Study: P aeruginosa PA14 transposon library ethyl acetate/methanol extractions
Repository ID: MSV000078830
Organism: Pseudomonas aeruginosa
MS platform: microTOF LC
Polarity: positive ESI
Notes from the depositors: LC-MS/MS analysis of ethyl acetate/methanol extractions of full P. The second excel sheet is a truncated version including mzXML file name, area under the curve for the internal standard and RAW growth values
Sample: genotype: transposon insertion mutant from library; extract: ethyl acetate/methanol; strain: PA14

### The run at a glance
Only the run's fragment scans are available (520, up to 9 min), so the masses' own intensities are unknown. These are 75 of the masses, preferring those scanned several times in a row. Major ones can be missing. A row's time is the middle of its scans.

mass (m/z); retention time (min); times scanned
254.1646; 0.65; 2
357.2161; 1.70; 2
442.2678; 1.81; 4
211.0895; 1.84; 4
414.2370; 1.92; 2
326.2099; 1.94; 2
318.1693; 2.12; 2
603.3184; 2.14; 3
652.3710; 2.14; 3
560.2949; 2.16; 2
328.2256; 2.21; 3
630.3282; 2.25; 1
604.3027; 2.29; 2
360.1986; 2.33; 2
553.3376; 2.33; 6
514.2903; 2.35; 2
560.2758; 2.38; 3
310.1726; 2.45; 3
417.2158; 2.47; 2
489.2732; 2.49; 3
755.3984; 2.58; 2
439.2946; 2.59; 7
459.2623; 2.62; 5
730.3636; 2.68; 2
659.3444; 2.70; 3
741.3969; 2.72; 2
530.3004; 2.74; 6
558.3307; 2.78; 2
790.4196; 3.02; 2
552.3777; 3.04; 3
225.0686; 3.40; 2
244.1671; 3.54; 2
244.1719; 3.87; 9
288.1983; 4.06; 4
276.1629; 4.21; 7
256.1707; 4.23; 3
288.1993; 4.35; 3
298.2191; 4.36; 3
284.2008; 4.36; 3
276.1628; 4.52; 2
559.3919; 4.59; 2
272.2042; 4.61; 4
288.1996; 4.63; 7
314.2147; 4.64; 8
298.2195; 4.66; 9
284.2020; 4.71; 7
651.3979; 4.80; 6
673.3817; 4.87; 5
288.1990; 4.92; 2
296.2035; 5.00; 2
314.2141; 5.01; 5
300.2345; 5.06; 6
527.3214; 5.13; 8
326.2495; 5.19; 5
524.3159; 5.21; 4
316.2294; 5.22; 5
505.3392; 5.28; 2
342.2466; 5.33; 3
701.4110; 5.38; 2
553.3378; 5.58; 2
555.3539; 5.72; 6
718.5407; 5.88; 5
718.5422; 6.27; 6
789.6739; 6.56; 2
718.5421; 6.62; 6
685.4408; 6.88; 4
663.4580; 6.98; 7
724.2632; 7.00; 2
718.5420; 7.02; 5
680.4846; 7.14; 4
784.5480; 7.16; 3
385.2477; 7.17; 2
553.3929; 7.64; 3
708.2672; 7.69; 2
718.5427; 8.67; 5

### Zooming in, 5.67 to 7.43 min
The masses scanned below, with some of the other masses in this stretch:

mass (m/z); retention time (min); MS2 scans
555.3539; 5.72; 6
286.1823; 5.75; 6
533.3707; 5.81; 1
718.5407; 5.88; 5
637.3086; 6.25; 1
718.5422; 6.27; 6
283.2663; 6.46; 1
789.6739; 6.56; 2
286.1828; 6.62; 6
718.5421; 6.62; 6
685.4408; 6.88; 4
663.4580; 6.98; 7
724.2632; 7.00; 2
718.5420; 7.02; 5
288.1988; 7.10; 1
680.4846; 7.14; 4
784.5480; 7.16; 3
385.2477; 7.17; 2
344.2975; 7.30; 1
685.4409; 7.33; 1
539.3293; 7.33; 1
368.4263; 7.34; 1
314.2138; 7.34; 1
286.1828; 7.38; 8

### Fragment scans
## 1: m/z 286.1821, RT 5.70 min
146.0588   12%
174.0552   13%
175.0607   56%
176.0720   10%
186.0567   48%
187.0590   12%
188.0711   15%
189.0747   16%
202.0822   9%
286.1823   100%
Ion formula probably C18H24NO2+. Confidence 0.61.
Peak formulas, by exact mass: m/z 286.1823 C18H24NO2+ precursor | m/z 188.0711 C11H10NO2+ (C7H14 lost) | m/z 186.0567 C11H8NO2+ (C7H16 lost) | m/z 176.0720 C10H10NO2+ (C8H14 lost) | m/z 174.0552 C10H8NO2+ (C8H16 lost) | m/z 146.0588 C9H8NO+ (C9H16O lost)
Chance of each structure for C18H23NO2 [M+H]+: 1-hydroxy-2-(non-1-en-1-yl)quinolin-4-one, CCCCCCCC=Cc1cc(=O)c2ccccc2n1O, p=31% | other, p=69%

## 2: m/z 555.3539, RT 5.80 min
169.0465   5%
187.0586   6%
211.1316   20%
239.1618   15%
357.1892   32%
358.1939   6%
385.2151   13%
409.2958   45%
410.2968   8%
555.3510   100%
[M+Na]+ of C28H52O9; a weak lead is CCCCCCCCCC(CC(=O)O)OC(=O)CC(CCCCCCC)OC1OC(C)C(O)C(O)C1O or something close to it. Confidence 0.52. Class: Fatty Acyls.
Peak formulas, by exact mass: m/z 555.3510 C28H52NaO9+ precursor | m/z 385.2151 C18H34NaO7+ (C10H18O2 lost) | m/z 169.0465 C6H10NaO4+
Chance of each structure for C28H52O9 [M+Na]+: CCCCCCCCCC(CC(=O)O)OC(=O)CC(CCCCCCC)OC1OC(C)C(O)C(O)C1O, p=40% | CCCCCCCCCC(CC(=O)OC(CCCCCCC)CC(=O)O)OC1OC(C)C(O)C(O)C1O, p=15% | other, p=45%

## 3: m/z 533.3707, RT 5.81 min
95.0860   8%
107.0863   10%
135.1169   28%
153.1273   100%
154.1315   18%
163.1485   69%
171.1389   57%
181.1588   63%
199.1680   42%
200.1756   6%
[M+H]+ of C28H52O9; a weak lead is CCCCCCCCCC(CC(=O)OC(CCCCCCC)CC(=O)O)OC1OC(C)C(O)C(O)C1O or something close to it. Confidence 0.52. Class: Fatty Acyls.
Peak formulas, by exact mass: m/z 199.1680 C12H23O2+ | m/z 181.1588 C12H21O+ | m/z 171.1389 C10H19O2+ | m/z 163.1485 C12H19+ | m/z 153.1273 C10H17O+ | m/z 135.1169 C10H15+ | m/z 107.0863 C8H11+ | m/z 95.0860 C7H11+
Chance of each structure for C28H52O9 [M+H]+: CCCCCCCCCC(CC(=O)OC(CCCCCCC)CC(=O)O)OC1OC(C)C(O)C(O)C1O, p=26% | CCCCCCCCCC(CC(=O)O)OC(=O)CC(CCCCCCC)OC1OC(C)C(O)C(O)C1O, p=18% | other, p=56%

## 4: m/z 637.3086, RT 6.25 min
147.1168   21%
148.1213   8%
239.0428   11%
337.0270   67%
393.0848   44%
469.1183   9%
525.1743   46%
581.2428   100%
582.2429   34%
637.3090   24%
Ion formula probably C33H51O8P2+. Confidence 0.58.
Peak formulas, by exact mass: m/z 637.3090 C33H51O8P2+ precursor | m/z 581.2428 C29H43O8P2+ (C4H8 lost) | m/z 525.1743 C25H35O8P2+ (C8H16 lost) | m/z 469.1183 C21H27O8P2+ (C12H24 lost) | m/z 393.0848 C15H23O8P2+ | m/z 239.0428 C4H17O7P2+ | m/z 147.1168 C11H15+
Chance of each structure for C33H50O8P2 [M+H]+: CC(C)(C)c1ccc(OP2(=O)OCC3(CO2)COP(=O)(Oc2ccc(C(C)(C)C)cc2C(C)(C)C)OC3)c(C(C)(C)C)c1, p=47% | other, p=53%

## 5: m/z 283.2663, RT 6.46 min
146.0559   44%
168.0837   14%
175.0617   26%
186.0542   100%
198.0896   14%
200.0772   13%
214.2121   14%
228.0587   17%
Ion formula probably C18H35O2+. This scan alone may not settle the call. Some main peaks are unassigned, so the spectrum may be mixed.

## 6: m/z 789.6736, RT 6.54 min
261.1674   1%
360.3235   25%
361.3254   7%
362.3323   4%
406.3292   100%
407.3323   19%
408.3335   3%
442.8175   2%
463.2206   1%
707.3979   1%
Ion formula probably C46H90N2NaO6+. Confidence 0.51.

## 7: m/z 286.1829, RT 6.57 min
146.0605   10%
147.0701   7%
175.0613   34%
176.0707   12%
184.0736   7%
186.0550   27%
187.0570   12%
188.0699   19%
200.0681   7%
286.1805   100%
Likely calcium adduct ion: CaC15H29NNa+. Confidence 0.79.

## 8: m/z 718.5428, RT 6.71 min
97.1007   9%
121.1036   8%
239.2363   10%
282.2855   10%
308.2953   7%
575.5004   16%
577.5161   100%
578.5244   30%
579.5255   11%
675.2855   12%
Likely the lipid PE 34:1 (C39H76NO8P, [M+H]+). Confidence 0.75.
Peak formulas, by exact mass: m/z 578.5244 C33H73NO4P+ (C6H4O4 lost) | m/z 577.5161 C37H69O4+ (C2H8NO4P lost) | m/z 308.2953 C20H38NO+ | m/z 239.2363 C16H31O+ | m/z 97.1007 C7H13+

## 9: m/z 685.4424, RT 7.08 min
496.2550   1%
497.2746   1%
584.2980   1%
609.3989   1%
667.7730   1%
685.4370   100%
Ion formula probably C42H63NaO4P+. This ion alone may not settle the call.

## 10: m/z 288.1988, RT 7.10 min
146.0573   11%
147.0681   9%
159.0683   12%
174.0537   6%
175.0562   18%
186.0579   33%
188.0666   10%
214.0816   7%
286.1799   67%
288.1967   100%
Ion formula probably C18H26NO2+. This scan alone may not settle the call.

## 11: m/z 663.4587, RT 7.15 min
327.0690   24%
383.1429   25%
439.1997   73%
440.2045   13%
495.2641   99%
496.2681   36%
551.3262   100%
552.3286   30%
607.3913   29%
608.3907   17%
Likely Tris(2,4-di-tert-butylphenyl)phosphate, CC(C)(C)c1ccc(OP(=O)(Oc2ccc(C(C)(C)C)cc2C(C)(C)C)Oc2ccc(C(C)(C)C)cc2C(C)(C)C)c(C(C)(C)C)c1 (C42H63O4P, [M+H]+). Confidence 0.82. Class: Organic phosphoric acids and derivatives.
Peak formulas, by exact mass: m/z 607.3913 C38H56O4P+ (C4H8 lost) | m/z 551.3262 C34H48O4P+ (C8H16 lost) | m/z 495.2641 C30H40O4P+ (C12H24 lost) | m/z 439.1997 C26H32O4P+ | m/z 383.1429 C22H24O4P+
Chance of each structure for C42H63O4P [M+H]+: Tris(2,4-di-tert-butylphenyl)phosphate, CC(C)(C)c1ccc(OP(=O)(Oc2ccc(C(C)(C)C)cc2C(C)(C)C)Oc2ccc(C(C)(C)C)cc2C(C)(C)C)c(C(C)(C)C)c1, p=82% | other, p=18%

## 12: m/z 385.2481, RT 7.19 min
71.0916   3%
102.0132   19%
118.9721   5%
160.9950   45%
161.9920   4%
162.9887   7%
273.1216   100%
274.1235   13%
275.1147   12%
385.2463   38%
Ion C19H37N4S2+, likely [M+H]+ of C19H36N4S2; structure open. Confidence 0.71.
Peak formulas, by exact mass: m/z 385.2463 C19H37N4S2+ precursor | m/z 273.1216 C11H21N4S2+ (C8H16 lost) | m/z 118.9721 C2H3N2S2+
Chance of each structure for C19H36N4S2 [M+H]+: 6-(dioctylamino)-1H-1,3,5-triazine-2,4-dithione, CCCCCCCCN(CCCCCCCC)c1nc(=S)[nH]c(=S)[nH]1, p=10% | 6-[bis(2-ethylhexyl)amino]-1H-1,3,5-triazine-2,4-dithione, CCCCC(CC)CN(CC(CC)CCCC)c1nc(=S)[nH]c(=S)[nH]1, p=6% | other, p=84%

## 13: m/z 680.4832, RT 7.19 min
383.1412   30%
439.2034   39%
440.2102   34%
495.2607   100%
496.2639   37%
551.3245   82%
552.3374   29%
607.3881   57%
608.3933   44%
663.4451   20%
Ion formula probably C42H67NO4P+. Confidence 0.63.
Peak formulas, by exact mass: m/z 608.3933 C37H55NO4P+ (C5H12 lost) | m/z 607.3881 C38H56O4P+ (C4H11N lost) | m/z 551.3245 C34H48O4P+ (C8H19N lost) | m/z 495.2607 C30H40O4P+ (C12H27N lost) | m/z 439.2034 C26H32O4P+ | m/z 383.1412 C22H24O4P+

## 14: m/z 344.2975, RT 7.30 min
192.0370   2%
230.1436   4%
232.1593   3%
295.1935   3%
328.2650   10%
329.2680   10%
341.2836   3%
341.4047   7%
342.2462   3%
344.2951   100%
Ion formula probably C23H38NO+. This scan alone may not settle the call.

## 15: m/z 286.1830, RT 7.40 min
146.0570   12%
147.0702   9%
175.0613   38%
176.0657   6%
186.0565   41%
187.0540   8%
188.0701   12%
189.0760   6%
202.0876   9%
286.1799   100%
Likely calcium adduct ion: CaC15H29NNa+. Confidence 0.79.

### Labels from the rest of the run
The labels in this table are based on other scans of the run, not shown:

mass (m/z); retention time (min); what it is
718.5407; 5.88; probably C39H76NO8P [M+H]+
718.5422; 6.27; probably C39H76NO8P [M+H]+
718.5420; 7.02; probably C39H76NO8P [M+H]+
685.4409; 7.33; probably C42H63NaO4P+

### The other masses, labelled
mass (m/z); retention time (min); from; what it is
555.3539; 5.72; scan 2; tentatively CCCCCCCCCC(CC(=O)O)OC(=O)CC(CCCCCCC)OC1OC(C)C(O)C(O)C1O or an isomer, C28H52O9 [M+Na]+
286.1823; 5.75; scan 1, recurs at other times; tentatively C18H24NO2+ (perhaps background, or a peak's tail)
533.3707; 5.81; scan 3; tentatively CCCCCCCCCC(CC(=O)OC(CCCCCCC)CC(=O)O)OC1OC(C)C(O)C(O)C1O or an isomer, C28H52O9 [M+H]+
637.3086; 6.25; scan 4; tentatively C33H51O8P2+
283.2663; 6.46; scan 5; tentatively C18H35O2+ (the spectrum may be mixed)
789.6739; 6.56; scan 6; tentatively C46H90N2NaO6+
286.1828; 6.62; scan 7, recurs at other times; probably a calcium adduct ion (perhaps background, or a peak's tail)
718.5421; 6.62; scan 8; likely PE 34:1, C39H76NO8P [M+H]+
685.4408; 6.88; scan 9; tentatively C42H63NaO4P+
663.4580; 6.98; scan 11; likely Tris(2,4-di-tert-butylphenyl)phosphate, C42H63O4P [M+H]+, usually a lab contaminant
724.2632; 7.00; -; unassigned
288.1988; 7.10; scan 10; tentatively C18H26NO2+
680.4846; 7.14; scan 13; tentatively C42H67NO4P+
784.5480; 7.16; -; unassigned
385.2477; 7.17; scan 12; probably C19H36N4S2 [M+H]+
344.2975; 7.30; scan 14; tentatively C23H38NO+
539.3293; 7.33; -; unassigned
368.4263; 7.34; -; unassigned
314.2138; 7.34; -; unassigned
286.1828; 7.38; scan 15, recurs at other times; probably a calcium adduct ion (perhaps background, or a peak's tail)